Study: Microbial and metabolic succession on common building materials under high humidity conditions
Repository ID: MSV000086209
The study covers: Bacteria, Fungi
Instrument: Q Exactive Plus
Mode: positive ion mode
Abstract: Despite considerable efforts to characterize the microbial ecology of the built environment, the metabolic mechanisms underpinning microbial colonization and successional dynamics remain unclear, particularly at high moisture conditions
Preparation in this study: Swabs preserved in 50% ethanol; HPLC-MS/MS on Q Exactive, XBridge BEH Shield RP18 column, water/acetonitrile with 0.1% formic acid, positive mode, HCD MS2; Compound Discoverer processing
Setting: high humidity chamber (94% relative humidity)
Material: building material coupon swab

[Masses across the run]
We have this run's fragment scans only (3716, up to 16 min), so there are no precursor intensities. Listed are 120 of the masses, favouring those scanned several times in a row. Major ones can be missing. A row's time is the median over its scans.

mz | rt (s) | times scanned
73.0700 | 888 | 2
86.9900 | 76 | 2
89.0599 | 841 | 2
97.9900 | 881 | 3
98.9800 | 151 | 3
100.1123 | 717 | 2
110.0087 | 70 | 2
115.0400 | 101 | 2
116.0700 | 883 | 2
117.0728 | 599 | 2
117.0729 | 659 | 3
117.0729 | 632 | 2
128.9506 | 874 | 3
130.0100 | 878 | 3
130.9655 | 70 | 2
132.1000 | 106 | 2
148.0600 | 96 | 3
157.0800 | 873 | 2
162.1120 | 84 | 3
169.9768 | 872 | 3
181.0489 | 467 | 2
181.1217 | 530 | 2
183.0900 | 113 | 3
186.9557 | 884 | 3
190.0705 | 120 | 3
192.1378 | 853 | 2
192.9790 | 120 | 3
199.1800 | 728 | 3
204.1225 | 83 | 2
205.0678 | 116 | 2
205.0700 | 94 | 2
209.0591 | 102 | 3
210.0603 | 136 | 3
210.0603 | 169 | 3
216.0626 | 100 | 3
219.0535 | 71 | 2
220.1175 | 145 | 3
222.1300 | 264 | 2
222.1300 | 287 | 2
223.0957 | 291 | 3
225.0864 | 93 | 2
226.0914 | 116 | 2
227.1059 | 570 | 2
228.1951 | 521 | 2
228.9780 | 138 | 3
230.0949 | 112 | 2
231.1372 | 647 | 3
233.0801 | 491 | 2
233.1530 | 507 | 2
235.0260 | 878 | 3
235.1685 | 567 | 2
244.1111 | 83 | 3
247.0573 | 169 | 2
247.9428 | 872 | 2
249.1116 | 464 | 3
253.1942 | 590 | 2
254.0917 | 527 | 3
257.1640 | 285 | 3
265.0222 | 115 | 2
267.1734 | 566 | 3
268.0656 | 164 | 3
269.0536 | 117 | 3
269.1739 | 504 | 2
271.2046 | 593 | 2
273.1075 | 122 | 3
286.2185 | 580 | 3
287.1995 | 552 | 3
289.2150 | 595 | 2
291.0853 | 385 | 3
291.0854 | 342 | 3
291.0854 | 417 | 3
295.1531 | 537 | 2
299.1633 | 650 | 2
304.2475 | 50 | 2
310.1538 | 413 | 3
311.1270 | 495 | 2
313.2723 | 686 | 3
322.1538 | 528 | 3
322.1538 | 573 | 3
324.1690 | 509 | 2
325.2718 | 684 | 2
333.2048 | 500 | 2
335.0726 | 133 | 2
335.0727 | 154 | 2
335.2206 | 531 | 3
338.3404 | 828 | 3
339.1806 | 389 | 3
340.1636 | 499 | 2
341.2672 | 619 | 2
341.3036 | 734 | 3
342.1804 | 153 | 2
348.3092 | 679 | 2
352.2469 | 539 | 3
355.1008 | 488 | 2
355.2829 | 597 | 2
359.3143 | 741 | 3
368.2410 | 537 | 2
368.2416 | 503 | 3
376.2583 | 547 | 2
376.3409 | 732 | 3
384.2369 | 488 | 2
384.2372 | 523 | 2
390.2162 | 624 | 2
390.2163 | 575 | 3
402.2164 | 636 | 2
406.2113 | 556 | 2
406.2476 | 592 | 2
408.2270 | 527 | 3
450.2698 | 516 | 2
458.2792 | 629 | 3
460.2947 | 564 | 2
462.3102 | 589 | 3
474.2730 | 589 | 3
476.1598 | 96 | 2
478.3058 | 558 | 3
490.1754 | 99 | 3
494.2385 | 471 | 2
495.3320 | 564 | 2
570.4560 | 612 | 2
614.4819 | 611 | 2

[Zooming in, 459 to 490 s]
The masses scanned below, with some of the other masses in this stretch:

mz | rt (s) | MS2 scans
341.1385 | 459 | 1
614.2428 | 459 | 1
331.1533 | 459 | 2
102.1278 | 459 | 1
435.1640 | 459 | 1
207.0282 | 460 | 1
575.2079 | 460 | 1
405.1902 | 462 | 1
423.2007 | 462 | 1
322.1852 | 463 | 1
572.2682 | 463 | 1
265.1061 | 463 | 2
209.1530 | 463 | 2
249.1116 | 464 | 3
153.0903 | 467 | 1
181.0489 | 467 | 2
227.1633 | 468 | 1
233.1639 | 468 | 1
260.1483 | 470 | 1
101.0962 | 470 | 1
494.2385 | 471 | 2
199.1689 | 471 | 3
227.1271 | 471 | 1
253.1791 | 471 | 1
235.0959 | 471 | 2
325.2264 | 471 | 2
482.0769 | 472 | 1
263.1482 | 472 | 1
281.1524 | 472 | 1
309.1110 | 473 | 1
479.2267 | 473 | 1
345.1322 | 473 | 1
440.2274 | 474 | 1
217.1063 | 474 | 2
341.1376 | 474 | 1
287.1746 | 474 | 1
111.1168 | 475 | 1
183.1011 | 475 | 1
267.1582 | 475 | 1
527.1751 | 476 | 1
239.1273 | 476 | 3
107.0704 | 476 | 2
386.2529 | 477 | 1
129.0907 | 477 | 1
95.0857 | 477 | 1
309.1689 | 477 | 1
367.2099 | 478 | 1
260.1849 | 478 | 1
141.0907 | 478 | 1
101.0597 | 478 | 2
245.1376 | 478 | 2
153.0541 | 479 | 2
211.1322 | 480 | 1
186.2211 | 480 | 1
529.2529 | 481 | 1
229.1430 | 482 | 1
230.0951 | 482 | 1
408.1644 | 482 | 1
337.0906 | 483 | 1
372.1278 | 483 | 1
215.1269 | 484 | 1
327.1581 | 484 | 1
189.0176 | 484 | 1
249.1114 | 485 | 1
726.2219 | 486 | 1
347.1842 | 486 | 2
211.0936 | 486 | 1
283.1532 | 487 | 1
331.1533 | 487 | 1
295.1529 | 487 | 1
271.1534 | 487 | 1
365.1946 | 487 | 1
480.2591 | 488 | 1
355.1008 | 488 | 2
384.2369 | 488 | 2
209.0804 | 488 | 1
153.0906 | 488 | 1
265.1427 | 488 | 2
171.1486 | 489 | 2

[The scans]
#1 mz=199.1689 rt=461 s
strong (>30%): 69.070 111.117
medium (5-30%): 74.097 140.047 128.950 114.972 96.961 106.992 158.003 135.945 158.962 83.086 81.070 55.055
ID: Ion C12H23O2+, likely [M+H]+ of C12H22O2; structure open. Confidence 0.87.
Annotated peaks:
m/z 55.055 C4H7+
m/z 69.070 C5H9+
m/z 81.070 C6H9+
m/z 83.086 C6H11+
m/z 111.117 C8H15+ (C4H8O2 lost)

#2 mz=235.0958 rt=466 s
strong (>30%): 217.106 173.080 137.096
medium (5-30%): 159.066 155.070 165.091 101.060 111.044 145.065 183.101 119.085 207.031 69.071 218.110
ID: Ion C13H15O4+, likely [M+H]+ of C13H14O4; structure open.

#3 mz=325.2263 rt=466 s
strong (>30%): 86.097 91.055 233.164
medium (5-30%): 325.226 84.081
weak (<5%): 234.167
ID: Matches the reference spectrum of Denatonium. Formula C21H29N2O, ion [M]+, structure CC[N+](CC)(CC(=O)Nc1c(C)cccc1C)Cc1ccccc1.
Annotated peaks:
m/z 84.081 C5H10N+
m/z 86.097 C5H12N+
m/z 91.055 C7H7+ benzyl/tropylium
m/z 233.164 C14H21N2O+ (C7H8 lost)
m/z 325.226 precursor

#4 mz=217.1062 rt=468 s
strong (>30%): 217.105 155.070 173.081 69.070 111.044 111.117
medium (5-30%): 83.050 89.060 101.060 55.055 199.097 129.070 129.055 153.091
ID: Neutral losses: H2O to 199.097, C6H10O5 to 55.055. Ranked ion formulas (unconfirmed): C10H17O5+, score 0.85; C9H14N4NaO+, score 0.15. Top candidate: [M+H]+ of C10H16O5. Under C10H17O5+: assigned product ions: 199.097 C10H15O4+, 173.081 C8H13O4+, 155.070 C8H11O3+, 153.091 C9H13O2+, 129.055 C6H9O3+, 111.117 C8H15+, 111.044 C6H7O2+, 101.060 C5H9O2+, 89.060 C4H9O2+, 83.050 C5H7O+, 69.070 C5H9+, 55.055 C4H7+. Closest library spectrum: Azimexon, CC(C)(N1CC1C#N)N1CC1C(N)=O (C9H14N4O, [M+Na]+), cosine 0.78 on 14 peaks; too weak to name it.

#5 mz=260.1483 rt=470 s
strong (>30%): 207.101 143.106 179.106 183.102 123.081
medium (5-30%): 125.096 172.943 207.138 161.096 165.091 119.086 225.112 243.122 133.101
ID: Ion formula C12H22NO5+; adduct and structure open. Confidence 1.00.
Annotated peaks:
m/z 119.086 C9H11+
m/z 123.081 C8H11O+
m/z 125.096 C8H13O+
m/z 133.101 C10H13+
m/z 143.106 C8H15O2+
m/z 161.096 C11H13O+
m/z 165.091 C10H13O2+
m/z 179.106 C11H15O2+
m/z 183.102 C10H15O3+ (C2H7NO2 lost)
m/z 207.101 C12H15O3+ (2 H2O + NH3 lost)
m/z 225.112 C12H17O4+ (H2O + NH3 lost)
m/z 243.122 C12H19O5+ (NH3 lost)

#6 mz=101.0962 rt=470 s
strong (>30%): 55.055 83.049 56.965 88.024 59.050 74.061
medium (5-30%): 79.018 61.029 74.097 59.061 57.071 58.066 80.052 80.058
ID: Best ion formula, uncertain: C6H13O+. A better scan would help confirm this. Some main peaks are unassigned, so the spectrum may be mixed.

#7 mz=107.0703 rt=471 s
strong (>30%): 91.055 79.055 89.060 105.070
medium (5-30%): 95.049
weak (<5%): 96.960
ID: Ion formula C4H11O3+; adduct and structure open.

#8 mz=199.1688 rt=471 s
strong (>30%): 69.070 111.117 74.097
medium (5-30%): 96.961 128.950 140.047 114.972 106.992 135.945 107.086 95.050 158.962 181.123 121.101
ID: Ion C12H23O2+, likely [M+H]+ of C12H22O2; structure open. Confidence 0.87.
Annotated peaks:
m/z 69.070 C5H9+
m/z 95.050 C6H7O+
m/z 107.086 C8H11+
m/z 111.117 C8H15+ (C4H8O2 lost)
m/z 121.101 C9H13+

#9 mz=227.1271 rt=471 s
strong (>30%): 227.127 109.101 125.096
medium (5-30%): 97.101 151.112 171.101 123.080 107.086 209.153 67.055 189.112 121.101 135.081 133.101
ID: Ion formula C12H19O4+; adduct and structure open. Confidence 1.00.
Annotated peaks:
m/z 67.055 C5H7+
m/z 97.101 C7H13+
m/z 107.086 C8H11+
m/z 109.101 C8H13+
m/z 121.101 C9H13+
m/z 123.080 C8H11O+
m/z 125.096 C8H13O+
m/z 133.101 C10H13+ (C2H6O4 lost)
m/z 135.081 C9H11O+ (C3H8O3 lost)
m/z 151.112 C10H15O+ (C2H4O3 lost)
m/z 171.101 C9H15O3+ (C3H4O lost)
m/z 189.112 C9H17O4+ (C3H2 lost)
m/z 227.127 precursor

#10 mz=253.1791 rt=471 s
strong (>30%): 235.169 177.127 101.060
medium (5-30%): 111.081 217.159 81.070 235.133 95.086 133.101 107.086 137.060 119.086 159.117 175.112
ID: Ion C15H25O3+, likely [M+H]+ of C15H24O3; structure open. Confidence 0.91.
Annotated peaks:
m/z 81.070 C6H9+
m/z 95.086 C7H11+
m/z 101.060 C5H9O2+
m/z 107.086 C8H11+
m/z 111.081 C7H11O+
m/z 119.086 C9H11+
m/z 133.101 C10H13+
m/z 137.060 C8H9O2+
m/z 159.117 C12H15+
m/z 175.112 C12H15O+
m/z 177.127 C12H17O+ (C3H8O2 lost)
m/z 217.159 C15H21O+ (2 H2O lost)
m/z 235.169 C15H23O2+ (H2O lost)

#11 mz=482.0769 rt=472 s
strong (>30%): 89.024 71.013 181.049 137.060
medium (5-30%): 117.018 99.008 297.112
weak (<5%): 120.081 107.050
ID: Ranked ion formulas (unconfirmed): C16H20NO16+, score 0.80. Under C16H20NO16+: fragments: 181.049 C9H9O4+, 137.060 C8H9O2+, 120.081 C8H10N+, 117.018 C4H5O4+, 107.050 C7H7O+, 99.008 C4H3O3+, 89.024 C3H5O3+, 71.013 C3H3O2+.

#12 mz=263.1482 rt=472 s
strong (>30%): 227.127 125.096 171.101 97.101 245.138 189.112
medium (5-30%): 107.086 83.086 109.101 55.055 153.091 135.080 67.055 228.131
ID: C12H22O6, [M+H]+: MG 9:1;O2 or an isomer (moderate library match).
Annotated peaks:
m/z 55.055 C4H7+
m/z 67.055 C5H7+
m/z 83.086 C6H11+
m/z 97.101 C7H13+
m/z 107.086 C8H11+
m/z 109.101 C8H13+
m/z 125.096 C8H13O+
m/z 135.080 C9H11O+
m/z 153.091 C9H13O2+
m/z 171.101 C9H15O3+ (C3H8O3 lost)
m/z 189.112 C9H17O4+ (C3H6O2 lost)
m/z 227.127 C12H19O4+ (2 H2O lost)
m/z 245.138 C12H21O5+ (H2O lost)

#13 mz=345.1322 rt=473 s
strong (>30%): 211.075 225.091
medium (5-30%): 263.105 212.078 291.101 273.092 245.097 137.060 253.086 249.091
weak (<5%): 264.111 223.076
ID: Ion C19H21O6+, likely [M+H]+ of C19H20O6; structure open. Confidence 0.97.
Annotated peaks:
m/z 137.060 C8H9O2+
m/z 211.075 C14H11O2+
m/z 223.076 C15H11O2+
m/z 225.091 C15H13O2+
m/z 245.097 C18H13O+
m/z 249.091 C17H13O2+
m/z 253.086 C16H13O3+ (C3H8O3 lost)
m/z 263.105 C18H15O2+
m/z 273.092 C19H13O2+
m/z 291.101 C19H15O3+ (3 H2O lost)
Possible structures for C19H20O6 [M+H]+ (probability):
carpinontriol B, O=C1CCc2ccc(O)c(c2)-c2cc(ccc2O)CC(O)C(O)C1O: 0.13
Carpinontriol A, O=C1CC(O)C(O)Cc2ccc(O)c(c2)-c2cc(ccc2O)CC1O: 0.11
O=C1CC(O)Cc2ccc(O)c(c2)-c2cc(ccc2O)CC(O)C1O: 0.04
other: 0.72

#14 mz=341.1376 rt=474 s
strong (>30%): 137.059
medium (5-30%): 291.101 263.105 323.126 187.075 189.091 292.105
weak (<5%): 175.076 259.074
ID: Ion formula C20H21O5+; adduct and structure open. Confidence 1.00.
Annotated peaks:
m/z 137.059 C8H9O2+
m/z 175.076 C11H11O2+
m/z 187.075 C12H11O2+
m/z 189.091 C12H13O2+
m/z 263.105 C18H15O2+ (C2H6O3 lost)
m/z 291.101 C19H15O3+
m/z 323.126 C20H19O4+ (H2O lost)

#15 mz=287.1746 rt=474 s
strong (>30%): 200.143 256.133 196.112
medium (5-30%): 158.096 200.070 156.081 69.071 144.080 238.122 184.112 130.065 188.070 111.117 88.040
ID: Ion C17H23N2O2+, likely [M+H]+ of C17H22N2O2; structure open. Confidence 0.98.
Annotated peaks:
m/z 69.071 C5H9+
m/z 88.040 C3H6NO2+
m/z 111.117 C8H15+
m/z 130.065 C9H8N+
m/z 144.080 C10H10N+
m/z 156.081 C11H10N+
m/z 158.096 C11H12N+
m/z 184.112 C13H14N+
m/z 188.070 C11H10NO2+ (C6H13N lost)
m/z 196.112 C14H14N+ (C3H9NO2 lost)
m/z 200.070 C12H10NO2+ (C5H13N lost)
m/z 200.143 C14H18N+ (C3H5NO2 lost)
m/z 238.122 C16H16NO+
m/z 256.133 C16H18NO2+ (CH5N lost)
Possible structures for C17H22N2O2 [M+H]+ (probability):
CNC(Cc1c[nH]c2cccc(CC=C(C)C)c12)C(=O)O: 0.27
CC(C)=CCC12CC(C(=O)O)N(C)C1Nc1ccccc12 (in silico): 0.05
other: 0.68

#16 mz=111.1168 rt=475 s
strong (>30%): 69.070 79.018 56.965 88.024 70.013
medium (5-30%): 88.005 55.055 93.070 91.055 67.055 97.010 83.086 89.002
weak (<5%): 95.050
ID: Ion formula C8H15+; adduct and structure open. A better scan would help confirm this. Some main peaks are unassigned, so the spectrum may be mixed.

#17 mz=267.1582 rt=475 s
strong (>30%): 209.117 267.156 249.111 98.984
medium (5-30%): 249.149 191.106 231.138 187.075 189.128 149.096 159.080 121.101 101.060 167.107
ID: Neutral losses: H2O to 249.149, 2 H2O to 231.138, C6H10O4 to 121.101. By mass alone: 149.096 C10H13O+, 121.101 C9H13+, 101.060 C5H9O2+.

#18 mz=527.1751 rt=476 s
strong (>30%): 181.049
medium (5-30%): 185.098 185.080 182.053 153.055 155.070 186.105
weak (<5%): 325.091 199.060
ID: [M+H]+ of C24H30O13; a weak lead is COc1cc(C(=O)OCC2OC(Oc3cc(OC)c(OC)c(OC)c3)C(O)C(O)C2O)cc(OC)c1O or something close to it. Confidence 0.53.
Annotated peaks:
m/z 153.055 C8H9O3+
m/z 155.070 C8H11O3+
m/z 181.049 C9H9O4+
m/z 185.080 C9H13O4+
m/z 199.060 C9H11O5+
m/z 325.091 C15H17O8+
Possible structures for C24H30O13 [M+H]+ (probability):
COc1cc(C(=O)OCC2OC(Oc3cc(OC)c(OC)c(OC)c3)C(O)C(O)C2O)cc(OC)c1O: 0.12
COc1cc(OC)c(OC2OC(COC(=O)c3cc(OC)c(O)c(OC)c3)C(O)C(O)C2O)c(OC)c1 (in silico): 0.04
other: 0.84

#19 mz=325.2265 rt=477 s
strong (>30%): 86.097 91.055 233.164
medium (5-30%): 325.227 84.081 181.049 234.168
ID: Ion formula C21H29N2O+; adduct and structure open. Confidence 1.00. Likely class: Carboxylic acids and derivatives.
Annotated peaks:
m/z 84.081 C5H10N+
m/z 86.097 C5H12N+
m/z 91.055 C7H7+
m/z 233.164 C14H21N2O+ (C7H8 lost)
m/z 325.227 precursor

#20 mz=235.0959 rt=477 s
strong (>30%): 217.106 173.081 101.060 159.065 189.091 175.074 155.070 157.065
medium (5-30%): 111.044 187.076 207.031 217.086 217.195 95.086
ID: Ion formula C13H15O4+; adduct and structure open. May be an in-source fragment. Confidence 0.99.
Annotated peaks:
m/z 95.086 C7H11+
m/z 101.060 C5H9O2+
m/z 111.044 C6H7O2+
m/z 155.070 C8H11O3+ (C5H4O lost)
m/z 157.065 C11H9O+ (C2H6O3 lost)
m/z 159.065 C7H11O4+ (C6H4 lost)
m/z 175.074 C11H11O2+ (C2H4O2 lost)
m/z 187.076 C12H11O2+ (CH4O2 lost)
m/z 189.091 C12H13O2+ (CH2O2 lost)
m/z 217.086 C13H13O3+ (H2O lost)

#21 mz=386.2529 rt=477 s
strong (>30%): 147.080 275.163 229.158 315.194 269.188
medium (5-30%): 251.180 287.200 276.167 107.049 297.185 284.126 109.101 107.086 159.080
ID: Ion C20H36NO6+, likely [M+NH4]+ of C20H32O6; structure open. A better scan would help confirm this. Confidence 0.72.
Annotated peaks:
m/z 107.049 C7H7O+
m/z 107.086 C8H11+
m/z 109.101 C8H13+
m/z 147.080 C10H11O+
m/z 159.080 C11H11O+
m/z 251.180 C19H23+
m/z 269.188 C19H25O+
m/z 275.163 C17H23O3+
m/z 284.126 C14H20O6+•
m/z 287.200 C19H27O2+
m/z 297.185 C20H25O2+
m/z 315.194 C20H27O3+

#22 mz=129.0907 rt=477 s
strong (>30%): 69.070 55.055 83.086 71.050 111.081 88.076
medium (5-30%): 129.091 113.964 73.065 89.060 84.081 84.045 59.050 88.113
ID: Neutral losses: H2O to 111.081, CH2O2 to 83.086, C2H4O2 to 69.070. By mass alone: 111.081 C7H11O+, 89.060 C4H9O2+, 88.076 C4H10NO+, 84.081 C5H10N+, 84.045 C4H6NO+, 83.086 C6H11+, 73.065 C4H9O+, 71.050 C4H7O+, 69.070 C5H9+, 59.050 C3H7O+, 55.055 C4H7+. Possible markers: 89.060 (polyethylene glycol unit), 84.081 (lysine or pipecolate immonium), 84.045 (glutamate or glutamine fragment).

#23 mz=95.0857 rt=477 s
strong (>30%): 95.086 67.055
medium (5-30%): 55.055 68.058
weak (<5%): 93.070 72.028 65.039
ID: Ion formula C7H11+; adduct and structure open. Confidence 1.00.
Annotated peaks:
m/z 55.055 C4H7+ (C3H4 lost)
m/z 65.039 C5H5+ (C2H6 lost)
m/z 67.055 C5H7+ (C2H4 lost)
m/z 95.086 precursor

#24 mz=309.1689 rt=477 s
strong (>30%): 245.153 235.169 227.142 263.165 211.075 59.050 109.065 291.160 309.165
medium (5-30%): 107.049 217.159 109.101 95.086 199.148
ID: Ion C17H25O5+, likely [M+H]+ of C17H24O5; structure open. Confidence 0.73.
Annotated peaks:
m/z 59.050 C3H7O+
m/z 95.086 C7H11+
m/z 107.049 C7H7O+
m/z 109.065 C7H9O+
m/z 109.101 C8H13+
m/z 199.148 C15H19+
m/z 211.075 C14H11O2+
m/z 217.159 C15H21O+ (C2H4O4 lost)
m/z 227.142 C16H19O+
m/z 235.169 C15H23O2+ (C2H2O3 lost)
m/z 245.153 C16H21O2+ (CH2O2 + H2O lost)
m/z 263.165 C16H23O3+ (CH2O2 lost)
m/z 291.160 C17H23O4+ (H2O lost)

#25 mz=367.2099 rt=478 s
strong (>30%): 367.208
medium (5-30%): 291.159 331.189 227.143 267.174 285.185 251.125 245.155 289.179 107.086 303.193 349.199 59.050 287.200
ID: Neutral losses: H2O to 349.199, 2 H2O to 331.189, CH2O2 + H2O to 303.193. By mass alone: 107.086 C8H11+, 59.050 C3H7O+.

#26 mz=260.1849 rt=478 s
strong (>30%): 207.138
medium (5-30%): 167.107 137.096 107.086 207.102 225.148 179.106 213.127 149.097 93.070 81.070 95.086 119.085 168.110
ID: Ion C13H26NO4+, likely [M+NH4]+ of C13H22O4; structure open. Confidence 0.94.
Annotated peaks:
m/z 81.070 C6H9+
m/z 93.070 C7H9+
m/z 95.086 C7H11+
m/z 107.086 C8H11+
m/z 119.085 C9H11+
m/z 137.096 C9H13O+
m/z 149.097 C10H13O+
m/z 167.107 C10H15O2+
m/z 179.106 C11H15O2+
m/z 207.138 C13H19O2+ (2 H2O + NH3 lost)
m/z 225.148 C13H21O3+ (H2O + NH3 lost)

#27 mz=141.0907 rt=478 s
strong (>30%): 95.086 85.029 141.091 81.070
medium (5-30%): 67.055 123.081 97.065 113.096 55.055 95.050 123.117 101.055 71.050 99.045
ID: Ion formula C8H13O2+; adduct and structure open. Confidence 1.00.
Annotated peaks:
m/z 55.055 C4H7+ (C4H6O2 lost)
m/z 67.055 C5H7+ (C3H6O2 lost)
m/z 71.050 C4H7O+ (C4H6O lost)
m/z 81.070 C6H9+ (C2H4O2 lost)
m/z 85.029 C4H5O2+ (C4H8 lost)
m/z 95.050 C6H7O+ (C2H6O lost)
m/z 95.086 C7H11+ (CH2O2 lost)
m/z 97.065 C6H9O+ (C2H4O lost)
m/z 99.045 C5H7O2+ (C3H6 lost)
m/z 113.096 C7H13O+ (CO lost)
m/z 123.081 C8H11O+ (H2O lost)
m/z 141.091 precursor

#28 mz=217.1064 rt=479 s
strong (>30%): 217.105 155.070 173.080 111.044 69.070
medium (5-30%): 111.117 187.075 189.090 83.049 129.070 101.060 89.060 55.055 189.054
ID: Ranked ion formulas (unconfirmed): C10H17O5+, score 0.85. Top candidate: [M+H]+ of C10H16O5. Under C10H17O5+: peaks explained: 173.080 C8H13O4+, 155.070 C8H11O3+, 111.117 C8H15+, 111.044 C6H7O2+, 101.060 C5H9O2+, 89.060 C4H9O2+, 83.049 C5H7O+, 69.070 C5H9+, 55.055 C4H7+.

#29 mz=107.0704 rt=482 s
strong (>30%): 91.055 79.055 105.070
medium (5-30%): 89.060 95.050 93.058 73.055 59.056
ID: Ion formula C4H11O3+; adduct and structure open. A better scan would help confirm this.

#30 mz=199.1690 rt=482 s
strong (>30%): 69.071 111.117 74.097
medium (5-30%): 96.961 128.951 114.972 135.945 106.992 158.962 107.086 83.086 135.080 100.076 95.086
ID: Ion formula C12H23O2+; adduct and structure open. A better scan would help confirm this. Confidence 0.98.
Annotated peaks:
m/z 69.071 C5H9+
m/z 83.086 C6H11+
m/z 95.086 C7H11+
m/z 107.086 C8H11+
m/z 111.117 C8H15+ (C4H8O2 lost)

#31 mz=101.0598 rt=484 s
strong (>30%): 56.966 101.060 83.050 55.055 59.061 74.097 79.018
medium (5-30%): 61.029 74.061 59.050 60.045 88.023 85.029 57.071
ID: Ion C5H9O2+, likely [M+H]+ of C5H8O2; structure open.

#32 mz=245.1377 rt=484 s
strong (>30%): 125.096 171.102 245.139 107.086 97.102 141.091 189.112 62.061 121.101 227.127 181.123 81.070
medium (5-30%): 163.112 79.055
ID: Ion C12H21O5+, likely [M+H]+ of C12H20O5; structure open. Confidence 0.72.
Annotated peaks:
m/z 79.055 C6H7+
m/z 81.070 C6H9+
m/z 97.102 C7H13+
m/z 107.086 C8H11+
m/z 121.101 C9H13+
m/z 125.096 C8H13O+
m/z 141.091 C8H13O2+
m/z 163.112 C11H15O+
m/z 171.102 C9H15O3+ (C3H6O2 lost)
m/z 181.123 C11H17O2+ (CH2O2 + H2O lost)
m/z 189.112 C9H17O4+ (C3H4O lost)
m/z 227.127 C12H19O4+ (H2O lost)
m/z 245.139 precursor

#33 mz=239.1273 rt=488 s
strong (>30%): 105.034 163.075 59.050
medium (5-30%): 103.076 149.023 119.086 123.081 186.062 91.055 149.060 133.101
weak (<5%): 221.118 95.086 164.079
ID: Ion C13H19O4+, likely [M+H]+ of C13H18O4; structure open. Confidence 0.96.
Annotated peaks:
m/z 59.050 C3H7O+
m/z 91.055 C7H7+
m/z 95.086 C7H11+
m/z 103.076 C5H11O2+
m/z 105.034 C7H5O+
m/z 119.086 C9H11+
m/z 123.081 C8H11O+
m/z 133.101 C10H13+
m/z 149.060 C9H9O2+ (C4H10O2 lost)
m/z 163.075 C10H11O2+ (C3H8O2 lost)
m/z 221.118 C13H17O3+ (H2O lost)
Possible structures for C13H18O4 [M+H]+ (probability):
2-[2-(2-methoxyethoxy)ethoxy]-1-phenylethanone, COCCOCCOCC(=O)c1ccccc1: 0.14
1-(2-hydroxypropoxy)propan-2-yl benzoate, CC(O)COCC(C)OC(=O)c1ccccc1: 0.09
other: 0.77

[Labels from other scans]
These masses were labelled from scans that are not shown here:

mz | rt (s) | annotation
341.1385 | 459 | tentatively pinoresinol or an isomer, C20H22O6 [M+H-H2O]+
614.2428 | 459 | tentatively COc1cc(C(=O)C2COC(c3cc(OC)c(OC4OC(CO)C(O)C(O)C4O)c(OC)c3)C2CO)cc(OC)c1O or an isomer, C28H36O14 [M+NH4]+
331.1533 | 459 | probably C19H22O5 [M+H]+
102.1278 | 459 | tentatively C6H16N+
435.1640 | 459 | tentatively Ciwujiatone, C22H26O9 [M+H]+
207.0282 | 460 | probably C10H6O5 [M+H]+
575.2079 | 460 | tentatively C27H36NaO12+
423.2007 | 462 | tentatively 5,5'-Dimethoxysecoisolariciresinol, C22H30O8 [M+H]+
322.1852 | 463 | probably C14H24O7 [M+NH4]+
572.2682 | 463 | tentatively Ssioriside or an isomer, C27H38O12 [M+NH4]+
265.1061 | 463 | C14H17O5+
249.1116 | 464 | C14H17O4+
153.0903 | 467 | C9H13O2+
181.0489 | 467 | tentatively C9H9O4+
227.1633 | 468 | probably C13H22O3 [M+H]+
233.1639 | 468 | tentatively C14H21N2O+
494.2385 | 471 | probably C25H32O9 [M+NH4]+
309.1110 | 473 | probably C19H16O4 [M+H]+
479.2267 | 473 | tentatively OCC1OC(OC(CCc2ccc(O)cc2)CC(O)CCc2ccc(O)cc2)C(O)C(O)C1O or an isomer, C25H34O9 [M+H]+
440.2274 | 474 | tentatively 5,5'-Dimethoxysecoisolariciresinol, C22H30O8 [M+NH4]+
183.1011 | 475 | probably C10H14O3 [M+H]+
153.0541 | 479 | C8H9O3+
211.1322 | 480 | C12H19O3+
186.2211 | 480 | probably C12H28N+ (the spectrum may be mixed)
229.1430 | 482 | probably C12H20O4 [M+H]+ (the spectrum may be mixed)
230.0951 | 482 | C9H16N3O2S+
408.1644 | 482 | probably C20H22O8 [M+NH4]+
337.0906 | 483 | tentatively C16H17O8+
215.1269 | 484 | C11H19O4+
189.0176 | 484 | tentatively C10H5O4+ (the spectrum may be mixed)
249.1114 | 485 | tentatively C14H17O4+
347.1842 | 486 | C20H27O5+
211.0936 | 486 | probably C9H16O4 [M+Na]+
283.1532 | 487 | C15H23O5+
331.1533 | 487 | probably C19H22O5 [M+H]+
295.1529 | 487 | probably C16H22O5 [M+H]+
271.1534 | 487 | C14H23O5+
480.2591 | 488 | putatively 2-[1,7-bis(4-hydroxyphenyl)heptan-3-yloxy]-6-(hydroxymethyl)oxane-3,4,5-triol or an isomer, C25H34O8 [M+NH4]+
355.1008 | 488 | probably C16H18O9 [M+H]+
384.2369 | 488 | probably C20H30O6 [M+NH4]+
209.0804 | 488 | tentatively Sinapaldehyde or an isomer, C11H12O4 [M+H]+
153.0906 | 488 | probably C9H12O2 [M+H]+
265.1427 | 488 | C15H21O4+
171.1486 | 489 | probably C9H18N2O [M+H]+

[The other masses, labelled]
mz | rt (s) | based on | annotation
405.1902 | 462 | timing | probably [M+H-H2O]+ of the molecule that gives 423.2007 (tentatively 5,5'-Dimethoxysecoisolariciresinol)
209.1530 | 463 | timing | probably [M+H-H2O]+ of the molecule that gives 227.1633 (C13H22O3)
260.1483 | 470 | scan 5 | C12H22NO5+
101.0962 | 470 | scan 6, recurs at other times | tentatively C6H13O+ (the spectrum may be mixed) (perhaps background, or a peak's tail)
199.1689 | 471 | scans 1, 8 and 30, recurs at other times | probably C12H22O2 [M+H]+ (perhaps background, or a peak's tail)
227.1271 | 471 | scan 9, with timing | probably [M+H-2H2O]+ of the molecule that gives 263.1482 (tentatively MG 9:1;O2 or an isomer)
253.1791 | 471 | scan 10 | probably C15H24O3 [M+H]+
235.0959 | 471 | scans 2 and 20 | probably C13H14O4 [M+H]+
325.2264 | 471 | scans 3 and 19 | putatively Denatonium, C21H29N2O [M]+, usually a lab contaminant
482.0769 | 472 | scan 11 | unknown
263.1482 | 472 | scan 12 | tentatively MG 9:1;O2 or an isomer, C12H22O6 [M+H]+
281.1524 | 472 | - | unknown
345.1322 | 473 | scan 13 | probably C19H20O6 [M+H]+
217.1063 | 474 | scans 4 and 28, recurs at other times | unknown (perhaps background, or a peak's tail)
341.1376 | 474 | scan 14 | C20H21O5+
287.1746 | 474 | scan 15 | probably C17H22N2O2 [M+H]+
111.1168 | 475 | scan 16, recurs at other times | probably C8H15+ (the spectrum may be mixed) (perhaps background, or a peak's tail)
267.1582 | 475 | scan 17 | unknown
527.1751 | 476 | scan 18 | tentatively COc1cc(C(=O)OCC2OC(Oc3cc(OC)c(OC)c(OC)c3)C(O)C(O)C2O)cc(OC)c1O or an isomer, C24H30O13 [M+H]+
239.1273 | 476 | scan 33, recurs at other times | probably C13H18O4 [M+H]+ (perhaps background, or a peak's tail)
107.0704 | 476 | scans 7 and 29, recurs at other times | probably C4H11O3+ (perhaps background, or a peak's tail)
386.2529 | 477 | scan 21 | probably C20H32O6 [M+NH4]+
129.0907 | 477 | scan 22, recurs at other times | unknown (perhaps background, or a peak's tail)
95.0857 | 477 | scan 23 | C7H11+
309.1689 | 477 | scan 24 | probably C17H24O5 [M+H]+
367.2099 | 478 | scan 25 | unknown
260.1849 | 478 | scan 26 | probably C13H22O4 [M+NH4]+
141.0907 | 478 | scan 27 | C8H13O2+
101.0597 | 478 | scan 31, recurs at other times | probably C5H8O2 [M+H]+ (perhaps background, or a peak's tail)
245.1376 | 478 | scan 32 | probably C12H20O5 [M+H]+
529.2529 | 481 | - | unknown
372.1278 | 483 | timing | probably [M+NH4]+ of the molecule that gives 355.1008 (C16H18O9)
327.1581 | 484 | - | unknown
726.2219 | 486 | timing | probably [2M+NH4]+ of the molecule that gives 355.1008 (C16H18O9)
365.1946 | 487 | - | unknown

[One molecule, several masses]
- At 462 s, 2 masses probably come from one molecule, tentatively 5,5'-Dimethoxysecoisolariciresinol (C22H30O8): 423.2007 [M+H]+ and 405.1902 [M+H-H2O]+.
- At 468 s, 2 masses probably come from one molecule, C13H22O3: 227.1633 [M+H]+ and 209.1530 [M+H-H2O]+.
- At 472 s, 2 masses probably come from one molecule, tentatively MG 9:1;O2 or an isomer (C12H22O6): 263.1482 [M+H]+ and 227.1271 [M+H-2H2O]+.
- At 488 s, 3 masses probably come from one molecule, C16H18O9: 355.1008 [M+H]+, 372.1278 [M+NH4]+ and 726.2219 [2M+NH4]+.